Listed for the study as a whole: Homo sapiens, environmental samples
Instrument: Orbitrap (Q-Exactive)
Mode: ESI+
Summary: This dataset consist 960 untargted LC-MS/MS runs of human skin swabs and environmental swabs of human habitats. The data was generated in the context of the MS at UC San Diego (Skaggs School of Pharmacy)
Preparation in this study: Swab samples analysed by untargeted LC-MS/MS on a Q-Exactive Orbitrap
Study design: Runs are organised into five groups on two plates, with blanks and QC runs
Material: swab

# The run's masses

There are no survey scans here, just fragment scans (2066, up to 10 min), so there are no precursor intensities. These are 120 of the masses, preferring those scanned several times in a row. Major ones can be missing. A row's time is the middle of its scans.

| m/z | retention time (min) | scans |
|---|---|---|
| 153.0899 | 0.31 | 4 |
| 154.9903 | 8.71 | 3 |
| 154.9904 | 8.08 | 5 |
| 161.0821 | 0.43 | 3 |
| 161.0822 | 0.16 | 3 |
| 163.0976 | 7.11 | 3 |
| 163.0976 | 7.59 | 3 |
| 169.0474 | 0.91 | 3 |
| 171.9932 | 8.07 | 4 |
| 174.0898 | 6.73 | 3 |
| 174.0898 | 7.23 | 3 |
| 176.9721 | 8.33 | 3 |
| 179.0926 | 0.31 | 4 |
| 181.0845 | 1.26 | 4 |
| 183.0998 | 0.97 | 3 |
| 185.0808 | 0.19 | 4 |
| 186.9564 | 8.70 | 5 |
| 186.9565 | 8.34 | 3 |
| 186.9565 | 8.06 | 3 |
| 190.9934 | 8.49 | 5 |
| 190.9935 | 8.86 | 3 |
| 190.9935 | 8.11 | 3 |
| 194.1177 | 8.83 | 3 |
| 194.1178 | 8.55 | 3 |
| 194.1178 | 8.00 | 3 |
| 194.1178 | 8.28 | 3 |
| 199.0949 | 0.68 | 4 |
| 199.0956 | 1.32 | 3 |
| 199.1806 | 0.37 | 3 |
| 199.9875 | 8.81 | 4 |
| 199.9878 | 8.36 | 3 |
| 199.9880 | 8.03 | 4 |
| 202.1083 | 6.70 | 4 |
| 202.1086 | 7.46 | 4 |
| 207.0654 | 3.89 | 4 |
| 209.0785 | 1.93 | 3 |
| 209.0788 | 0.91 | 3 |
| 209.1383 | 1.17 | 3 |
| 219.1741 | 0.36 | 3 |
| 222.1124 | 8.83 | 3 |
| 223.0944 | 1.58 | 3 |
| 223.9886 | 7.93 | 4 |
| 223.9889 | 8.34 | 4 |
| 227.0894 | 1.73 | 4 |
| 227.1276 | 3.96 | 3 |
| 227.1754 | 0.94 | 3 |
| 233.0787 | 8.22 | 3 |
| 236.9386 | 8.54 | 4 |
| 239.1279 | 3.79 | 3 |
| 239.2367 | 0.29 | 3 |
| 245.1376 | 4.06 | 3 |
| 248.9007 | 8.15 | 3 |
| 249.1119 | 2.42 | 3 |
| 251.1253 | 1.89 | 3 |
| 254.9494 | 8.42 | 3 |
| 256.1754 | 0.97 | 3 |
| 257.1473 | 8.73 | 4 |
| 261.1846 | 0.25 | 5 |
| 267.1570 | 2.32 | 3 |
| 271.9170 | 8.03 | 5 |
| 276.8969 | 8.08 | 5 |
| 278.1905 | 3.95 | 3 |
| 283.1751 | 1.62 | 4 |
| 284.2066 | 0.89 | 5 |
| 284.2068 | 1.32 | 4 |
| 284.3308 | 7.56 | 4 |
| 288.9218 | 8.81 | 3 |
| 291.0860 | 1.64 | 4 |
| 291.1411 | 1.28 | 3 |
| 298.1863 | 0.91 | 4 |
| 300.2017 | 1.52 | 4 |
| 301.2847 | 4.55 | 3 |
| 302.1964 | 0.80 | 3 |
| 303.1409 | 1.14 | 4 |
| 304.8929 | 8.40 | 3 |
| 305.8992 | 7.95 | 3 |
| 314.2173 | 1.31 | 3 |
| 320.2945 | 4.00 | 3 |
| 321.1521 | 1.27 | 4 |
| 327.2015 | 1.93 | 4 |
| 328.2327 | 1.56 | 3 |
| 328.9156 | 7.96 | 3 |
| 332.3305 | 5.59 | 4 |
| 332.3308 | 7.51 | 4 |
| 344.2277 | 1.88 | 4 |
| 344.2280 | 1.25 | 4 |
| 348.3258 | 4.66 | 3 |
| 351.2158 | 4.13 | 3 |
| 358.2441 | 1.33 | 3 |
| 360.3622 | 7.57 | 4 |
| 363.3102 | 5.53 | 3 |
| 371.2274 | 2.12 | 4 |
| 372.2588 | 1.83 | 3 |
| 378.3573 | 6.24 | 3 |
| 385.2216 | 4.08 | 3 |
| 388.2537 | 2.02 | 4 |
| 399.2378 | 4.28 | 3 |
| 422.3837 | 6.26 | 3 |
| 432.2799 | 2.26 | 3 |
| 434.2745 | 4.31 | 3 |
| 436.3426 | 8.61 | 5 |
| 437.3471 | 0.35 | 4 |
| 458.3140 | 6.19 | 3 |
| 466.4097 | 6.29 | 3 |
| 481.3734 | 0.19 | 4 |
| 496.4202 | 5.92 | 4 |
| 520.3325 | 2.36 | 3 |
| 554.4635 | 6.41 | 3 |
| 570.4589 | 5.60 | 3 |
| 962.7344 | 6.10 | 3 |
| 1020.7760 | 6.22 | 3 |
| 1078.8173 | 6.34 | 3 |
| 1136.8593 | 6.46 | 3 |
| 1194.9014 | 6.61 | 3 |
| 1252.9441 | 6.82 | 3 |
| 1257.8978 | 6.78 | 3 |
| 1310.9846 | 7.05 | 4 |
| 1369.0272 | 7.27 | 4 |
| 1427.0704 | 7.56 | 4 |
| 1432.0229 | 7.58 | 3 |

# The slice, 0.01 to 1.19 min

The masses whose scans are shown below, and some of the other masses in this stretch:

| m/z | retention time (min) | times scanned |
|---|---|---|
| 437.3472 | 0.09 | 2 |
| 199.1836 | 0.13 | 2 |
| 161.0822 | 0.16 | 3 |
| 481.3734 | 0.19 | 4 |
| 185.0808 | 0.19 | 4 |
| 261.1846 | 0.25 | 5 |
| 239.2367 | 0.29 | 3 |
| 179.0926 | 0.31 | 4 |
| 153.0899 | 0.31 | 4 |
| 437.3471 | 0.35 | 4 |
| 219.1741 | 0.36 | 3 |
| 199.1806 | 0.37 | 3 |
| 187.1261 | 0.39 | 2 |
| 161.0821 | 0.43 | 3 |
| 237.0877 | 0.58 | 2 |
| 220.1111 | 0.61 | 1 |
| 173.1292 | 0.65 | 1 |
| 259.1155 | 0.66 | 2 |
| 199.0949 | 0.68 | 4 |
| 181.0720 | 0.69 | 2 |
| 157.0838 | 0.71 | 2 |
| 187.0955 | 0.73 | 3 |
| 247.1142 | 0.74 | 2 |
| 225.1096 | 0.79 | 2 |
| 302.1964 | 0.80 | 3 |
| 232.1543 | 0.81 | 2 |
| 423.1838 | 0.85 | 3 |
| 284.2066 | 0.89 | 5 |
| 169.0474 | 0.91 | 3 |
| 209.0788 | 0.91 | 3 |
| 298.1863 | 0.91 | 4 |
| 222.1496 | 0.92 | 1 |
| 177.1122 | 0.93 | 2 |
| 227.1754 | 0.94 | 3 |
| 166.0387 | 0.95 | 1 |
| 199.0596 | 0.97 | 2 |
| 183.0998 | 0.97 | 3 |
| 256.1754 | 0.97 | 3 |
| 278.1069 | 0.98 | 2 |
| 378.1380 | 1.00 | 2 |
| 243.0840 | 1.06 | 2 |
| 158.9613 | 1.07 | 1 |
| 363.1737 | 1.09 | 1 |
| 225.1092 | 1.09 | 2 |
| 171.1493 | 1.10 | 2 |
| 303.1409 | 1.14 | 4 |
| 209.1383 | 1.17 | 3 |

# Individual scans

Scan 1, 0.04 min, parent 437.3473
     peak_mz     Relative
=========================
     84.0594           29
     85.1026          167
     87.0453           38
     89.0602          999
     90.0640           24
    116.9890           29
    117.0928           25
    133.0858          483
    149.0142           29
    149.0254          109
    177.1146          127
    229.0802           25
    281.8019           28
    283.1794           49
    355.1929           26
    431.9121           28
Ion C23H49O7+, likely [M+H]+ of C23H48O7; structure open. This scan alone may not settle the call.
Peak formulas, by exact mass:
  89.0602 C4H9O2+
Possible structures for C23H48O7 [M+H]+ (probability):
  CCCCCCCCCCCOCCOCCOCCOCCOCCOCCO (39%)
  something else (61%)

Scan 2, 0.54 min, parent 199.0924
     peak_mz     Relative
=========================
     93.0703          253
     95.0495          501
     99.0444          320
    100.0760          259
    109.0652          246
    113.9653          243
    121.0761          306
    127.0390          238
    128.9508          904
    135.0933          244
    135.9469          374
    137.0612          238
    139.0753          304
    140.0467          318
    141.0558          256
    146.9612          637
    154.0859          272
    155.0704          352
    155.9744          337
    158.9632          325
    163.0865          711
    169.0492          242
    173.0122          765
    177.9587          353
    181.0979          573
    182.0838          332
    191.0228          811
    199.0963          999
No annotation.

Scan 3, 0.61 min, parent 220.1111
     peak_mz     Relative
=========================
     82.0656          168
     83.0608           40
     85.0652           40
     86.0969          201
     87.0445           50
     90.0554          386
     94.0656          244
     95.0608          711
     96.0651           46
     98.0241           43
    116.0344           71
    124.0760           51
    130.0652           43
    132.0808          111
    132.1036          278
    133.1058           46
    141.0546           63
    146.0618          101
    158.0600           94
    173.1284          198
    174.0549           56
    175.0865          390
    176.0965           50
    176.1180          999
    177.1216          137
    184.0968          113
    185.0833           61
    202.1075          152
Small ions: 141.0546 C7H9O3+, 132.0808 C9H10N+, 94.0656 C6H8N+, 90.0554 C3H8NO2+, 87.0445 C4H7O2+, 86.0969 C5H12N+, 82.0656 C5H8N+. Possible markers: 86.0969 (leucine or isoleucine immonium).

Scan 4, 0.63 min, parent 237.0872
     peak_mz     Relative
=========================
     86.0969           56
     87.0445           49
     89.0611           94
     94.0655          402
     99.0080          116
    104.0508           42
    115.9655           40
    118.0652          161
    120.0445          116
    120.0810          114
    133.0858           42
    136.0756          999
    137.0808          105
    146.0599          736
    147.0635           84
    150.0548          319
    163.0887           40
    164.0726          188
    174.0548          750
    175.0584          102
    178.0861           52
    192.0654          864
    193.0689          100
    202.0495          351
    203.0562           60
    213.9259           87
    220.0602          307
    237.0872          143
Formylkynurenine, C11H12N2O4, [M+H]+, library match (level 2). SMILES NC(CC(=O)c1ccccc1NC=O)C(=O)O.
Peak formulas, by exact mass:
  237.0872 C11H13N2O4+ precursor
  220.0602 C11H10NO4+ loss of NH3
  202.0495 C11H8NO3+ loss of H2O + NH3
  192.0654 C10H10NO3+ loss of CH3NO
  174.0548 C10H8NO2+ loss of CH5NO2
  150.0548 C8H8NO2+ (*C(=O)c1ccccc1NC=O)
  146.0599 C9H8NO+ loss of C2H5NO3
  136.0756 C8H10NO+
  120.0445 C7H6NO+ (*c1ccccc1NC=O)
  118.0652 C8H8N+
  99.0080 C4H3O3+
  94.0655 C6H8N+

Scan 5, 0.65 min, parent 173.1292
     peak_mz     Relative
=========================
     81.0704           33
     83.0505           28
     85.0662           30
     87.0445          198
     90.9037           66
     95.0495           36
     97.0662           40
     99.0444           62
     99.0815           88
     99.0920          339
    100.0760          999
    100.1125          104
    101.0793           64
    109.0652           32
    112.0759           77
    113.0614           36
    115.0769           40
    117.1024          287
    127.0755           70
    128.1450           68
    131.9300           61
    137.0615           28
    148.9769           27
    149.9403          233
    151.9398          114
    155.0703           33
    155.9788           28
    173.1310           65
Ion C8H17N2O2+, likely [M+H]+ of C8H16N2O2; structure open.
Peak formulas, by exact mass:
  127.0755 C7H11O2+ loss of CH6N2
  117.1024 C5H13N2O+ loss of C3H4O
  112.0759 C6H10NO+ loss of C2H7NO
  100.1125 C6H14N+ loss of C2H3NO2
  100.0760 C5H10NO+ loss of C3H7NO
  99.0920 C5H11N2+ loss of C3H6O2
  99.0815 C6H11O+ loss of C2H6N2O
  99.0444 C5H7O2+ loss of C3H10N2
  87.0445 C4H7O2+ loss of C4H10N2

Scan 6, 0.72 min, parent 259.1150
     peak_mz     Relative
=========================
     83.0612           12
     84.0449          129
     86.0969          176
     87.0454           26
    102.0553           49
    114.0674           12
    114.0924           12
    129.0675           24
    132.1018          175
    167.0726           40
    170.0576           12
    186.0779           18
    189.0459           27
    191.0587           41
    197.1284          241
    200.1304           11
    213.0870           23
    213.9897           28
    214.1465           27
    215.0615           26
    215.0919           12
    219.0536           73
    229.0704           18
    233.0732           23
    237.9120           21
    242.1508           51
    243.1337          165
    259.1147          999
Small ions: 102.0553 C4H8NO2+.

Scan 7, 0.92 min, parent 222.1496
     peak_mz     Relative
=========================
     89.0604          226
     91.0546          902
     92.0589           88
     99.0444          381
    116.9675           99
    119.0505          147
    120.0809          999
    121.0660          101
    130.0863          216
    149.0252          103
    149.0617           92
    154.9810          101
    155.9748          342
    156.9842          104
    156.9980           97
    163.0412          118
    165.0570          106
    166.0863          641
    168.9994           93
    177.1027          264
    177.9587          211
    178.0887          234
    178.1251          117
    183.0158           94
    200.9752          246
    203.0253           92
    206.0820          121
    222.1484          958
Best ion formula, uncertain: C13H20NO2+.
Peak formulas, by exact mass:
  222.1484 C13H20NO2+ precursor
  166.0863 C9H12NO2+ loss of C4H8
  130.0863 C6H12NO2+ loss of C7H8
  120.0809 C8H10N+
  99.0444 C5H7O2+
  91.0546 C7H7+

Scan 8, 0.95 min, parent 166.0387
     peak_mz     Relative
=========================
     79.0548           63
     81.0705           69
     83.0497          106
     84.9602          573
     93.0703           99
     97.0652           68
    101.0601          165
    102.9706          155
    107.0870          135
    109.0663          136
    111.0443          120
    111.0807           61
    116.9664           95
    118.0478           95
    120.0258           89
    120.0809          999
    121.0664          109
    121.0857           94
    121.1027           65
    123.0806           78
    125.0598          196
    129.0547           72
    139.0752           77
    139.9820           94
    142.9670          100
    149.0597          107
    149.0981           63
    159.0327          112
Small ions: 101.0601 C5H9O2+.

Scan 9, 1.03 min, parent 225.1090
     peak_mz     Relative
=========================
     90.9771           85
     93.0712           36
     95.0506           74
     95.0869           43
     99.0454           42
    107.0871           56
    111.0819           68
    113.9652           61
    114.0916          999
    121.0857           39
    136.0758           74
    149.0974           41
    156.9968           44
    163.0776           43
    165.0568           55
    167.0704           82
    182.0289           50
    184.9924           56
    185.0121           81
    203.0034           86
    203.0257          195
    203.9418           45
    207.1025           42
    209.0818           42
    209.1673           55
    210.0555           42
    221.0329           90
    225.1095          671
Best ion formula, uncertain: C10H18NaO4+. This scan alone may not settle the call. Much of the strong signal is not assigned to this ion.

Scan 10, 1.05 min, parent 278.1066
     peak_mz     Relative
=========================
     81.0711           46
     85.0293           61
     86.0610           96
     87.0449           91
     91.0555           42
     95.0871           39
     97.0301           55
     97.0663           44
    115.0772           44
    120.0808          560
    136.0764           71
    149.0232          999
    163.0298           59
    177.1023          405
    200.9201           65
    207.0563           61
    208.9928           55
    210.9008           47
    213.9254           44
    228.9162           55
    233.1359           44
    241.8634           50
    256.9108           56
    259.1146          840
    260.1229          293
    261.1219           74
Small ions: 136.0764 C8H10NO+, 120.0808 C8H10N+. Possible markers: 120.0808 (phenylalanine immonium).

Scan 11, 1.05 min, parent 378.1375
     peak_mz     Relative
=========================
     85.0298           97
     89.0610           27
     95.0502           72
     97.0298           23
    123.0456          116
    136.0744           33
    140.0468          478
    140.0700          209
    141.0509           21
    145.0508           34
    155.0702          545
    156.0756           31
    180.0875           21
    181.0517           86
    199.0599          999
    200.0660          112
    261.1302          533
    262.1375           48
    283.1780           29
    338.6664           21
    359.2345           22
Best ion formula, uncertain: C15H24NO10+. Likely class: Tannins. This scan alone may not settle the call.
Peak formulas, by exact mass:
  199.0599 C9H11O5+
  155.0702 C8H11O3+
  140.0468 C7H8O3+•
  95.0502 C6H7O+

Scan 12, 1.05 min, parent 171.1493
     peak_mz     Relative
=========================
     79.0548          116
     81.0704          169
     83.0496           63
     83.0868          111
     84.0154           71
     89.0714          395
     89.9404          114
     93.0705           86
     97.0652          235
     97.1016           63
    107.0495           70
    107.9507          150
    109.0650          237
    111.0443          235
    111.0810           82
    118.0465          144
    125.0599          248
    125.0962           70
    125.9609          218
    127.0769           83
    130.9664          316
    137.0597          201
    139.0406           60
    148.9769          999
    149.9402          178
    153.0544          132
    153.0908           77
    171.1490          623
Best ion formula, uncertain: C9H19N2O+. Much of the strong signal is not assigned to this ion.

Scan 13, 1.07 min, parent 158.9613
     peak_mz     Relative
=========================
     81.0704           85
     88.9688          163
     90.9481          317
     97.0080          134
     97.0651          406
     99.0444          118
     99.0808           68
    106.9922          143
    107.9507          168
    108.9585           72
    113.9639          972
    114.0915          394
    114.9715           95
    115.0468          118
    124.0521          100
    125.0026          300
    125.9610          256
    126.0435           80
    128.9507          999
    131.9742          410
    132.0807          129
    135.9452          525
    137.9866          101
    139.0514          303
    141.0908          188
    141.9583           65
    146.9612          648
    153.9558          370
Reads as salt cluster ion.

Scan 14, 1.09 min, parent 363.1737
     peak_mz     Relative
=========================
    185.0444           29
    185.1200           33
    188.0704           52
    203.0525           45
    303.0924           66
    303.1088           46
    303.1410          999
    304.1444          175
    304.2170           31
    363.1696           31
Candidate ion formulas, none certain: C19H27N2O3S+ 0.20.

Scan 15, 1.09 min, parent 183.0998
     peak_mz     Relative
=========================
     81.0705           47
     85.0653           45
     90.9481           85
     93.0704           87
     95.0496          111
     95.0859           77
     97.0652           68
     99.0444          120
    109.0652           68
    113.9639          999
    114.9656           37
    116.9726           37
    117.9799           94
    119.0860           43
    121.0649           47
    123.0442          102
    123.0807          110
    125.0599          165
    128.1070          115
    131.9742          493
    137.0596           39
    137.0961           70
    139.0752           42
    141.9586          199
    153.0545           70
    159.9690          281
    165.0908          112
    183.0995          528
Best ion formula, uncertain: C6H11N6O+. This spectrum alone may not be enough to confirm it. Much of the strong signal is not assigned to this ion.

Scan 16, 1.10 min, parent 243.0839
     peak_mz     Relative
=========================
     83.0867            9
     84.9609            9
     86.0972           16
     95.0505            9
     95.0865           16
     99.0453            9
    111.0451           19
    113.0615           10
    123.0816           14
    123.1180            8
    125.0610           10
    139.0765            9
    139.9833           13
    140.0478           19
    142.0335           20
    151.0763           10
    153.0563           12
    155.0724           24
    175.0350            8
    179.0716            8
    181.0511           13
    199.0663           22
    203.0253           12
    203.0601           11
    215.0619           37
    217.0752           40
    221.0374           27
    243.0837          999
No annotation.

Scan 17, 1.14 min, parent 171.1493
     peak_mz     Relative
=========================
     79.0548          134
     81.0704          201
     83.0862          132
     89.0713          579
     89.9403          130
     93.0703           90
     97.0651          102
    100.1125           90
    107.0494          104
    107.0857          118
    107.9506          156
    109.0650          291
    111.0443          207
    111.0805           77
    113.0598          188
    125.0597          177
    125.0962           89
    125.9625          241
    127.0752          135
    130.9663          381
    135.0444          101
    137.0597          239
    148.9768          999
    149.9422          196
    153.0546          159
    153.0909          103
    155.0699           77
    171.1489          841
Best ion formula, uncertain: C9H19N2O+. Much of the strong signal is not assigned to this ion.

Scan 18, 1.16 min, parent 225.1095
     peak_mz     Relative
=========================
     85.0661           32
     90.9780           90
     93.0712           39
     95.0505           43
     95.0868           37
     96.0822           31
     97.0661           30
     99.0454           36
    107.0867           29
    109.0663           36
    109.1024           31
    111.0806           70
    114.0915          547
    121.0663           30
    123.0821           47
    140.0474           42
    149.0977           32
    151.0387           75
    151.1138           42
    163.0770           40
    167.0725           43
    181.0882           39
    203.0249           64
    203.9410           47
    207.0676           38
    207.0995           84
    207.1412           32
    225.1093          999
Best ion formula, uncertain: C10H18NaO4+. This scan alone may not settle the call.

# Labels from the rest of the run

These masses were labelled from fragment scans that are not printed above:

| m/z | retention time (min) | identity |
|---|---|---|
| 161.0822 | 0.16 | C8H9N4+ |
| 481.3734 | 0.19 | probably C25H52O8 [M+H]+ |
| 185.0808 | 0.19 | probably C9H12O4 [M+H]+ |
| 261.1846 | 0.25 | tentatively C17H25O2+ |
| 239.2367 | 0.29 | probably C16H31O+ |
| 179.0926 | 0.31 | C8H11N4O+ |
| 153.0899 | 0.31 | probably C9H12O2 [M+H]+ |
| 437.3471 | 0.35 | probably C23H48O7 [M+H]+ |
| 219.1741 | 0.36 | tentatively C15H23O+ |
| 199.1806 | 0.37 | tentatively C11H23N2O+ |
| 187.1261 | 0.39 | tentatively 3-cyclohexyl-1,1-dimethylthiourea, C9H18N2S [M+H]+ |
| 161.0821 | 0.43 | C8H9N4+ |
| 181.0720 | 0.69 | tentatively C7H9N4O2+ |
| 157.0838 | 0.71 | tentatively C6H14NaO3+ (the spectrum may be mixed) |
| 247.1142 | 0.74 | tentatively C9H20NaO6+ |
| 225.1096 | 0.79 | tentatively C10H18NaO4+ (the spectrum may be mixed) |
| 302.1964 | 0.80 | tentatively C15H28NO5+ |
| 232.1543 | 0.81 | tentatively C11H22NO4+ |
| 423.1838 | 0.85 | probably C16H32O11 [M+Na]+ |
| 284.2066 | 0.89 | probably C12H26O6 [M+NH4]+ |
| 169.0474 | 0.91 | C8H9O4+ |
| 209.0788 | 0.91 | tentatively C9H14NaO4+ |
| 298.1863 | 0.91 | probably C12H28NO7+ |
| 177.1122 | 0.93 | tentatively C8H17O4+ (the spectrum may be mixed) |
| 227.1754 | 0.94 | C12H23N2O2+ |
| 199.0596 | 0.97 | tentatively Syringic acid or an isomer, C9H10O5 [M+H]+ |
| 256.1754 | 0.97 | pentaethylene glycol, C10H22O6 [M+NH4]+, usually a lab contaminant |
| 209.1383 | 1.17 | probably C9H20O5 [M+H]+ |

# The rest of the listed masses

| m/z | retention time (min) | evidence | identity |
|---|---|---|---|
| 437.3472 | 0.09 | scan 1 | probably C23H48O7 [M+H]+ |
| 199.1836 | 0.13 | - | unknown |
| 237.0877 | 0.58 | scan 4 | putatively Formylkynurenine, C11H12N2O4 [M+H]+ |
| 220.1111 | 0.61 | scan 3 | unknown |
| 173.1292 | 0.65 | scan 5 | probably C8H16N2O2 [M+H]+ |
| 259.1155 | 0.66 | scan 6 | unknown |
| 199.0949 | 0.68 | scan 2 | unknown |
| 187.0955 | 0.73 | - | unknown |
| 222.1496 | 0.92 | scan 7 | tentatively C13H20NO2+ |
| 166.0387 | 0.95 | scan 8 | unknown |
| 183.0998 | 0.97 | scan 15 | tentatively C6H11N6O+ (the spectrum may be mixed) |
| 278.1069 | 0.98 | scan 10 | unknown |
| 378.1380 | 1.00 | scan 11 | tentatively C15H24NO10+ |
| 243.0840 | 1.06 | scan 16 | unknown |
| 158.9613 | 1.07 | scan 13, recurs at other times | probably a salt cluster ion (perhaps background, or a peak's tail) |
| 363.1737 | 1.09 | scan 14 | unknown |
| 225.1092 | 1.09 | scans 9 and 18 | tentatively C10H18NaO4+ (the spectrum may be mixed) |
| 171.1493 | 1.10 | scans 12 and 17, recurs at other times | tentatively C9H19N2O+ (the spectrum may be mixed) (perhaps background, or a peak's tail) |
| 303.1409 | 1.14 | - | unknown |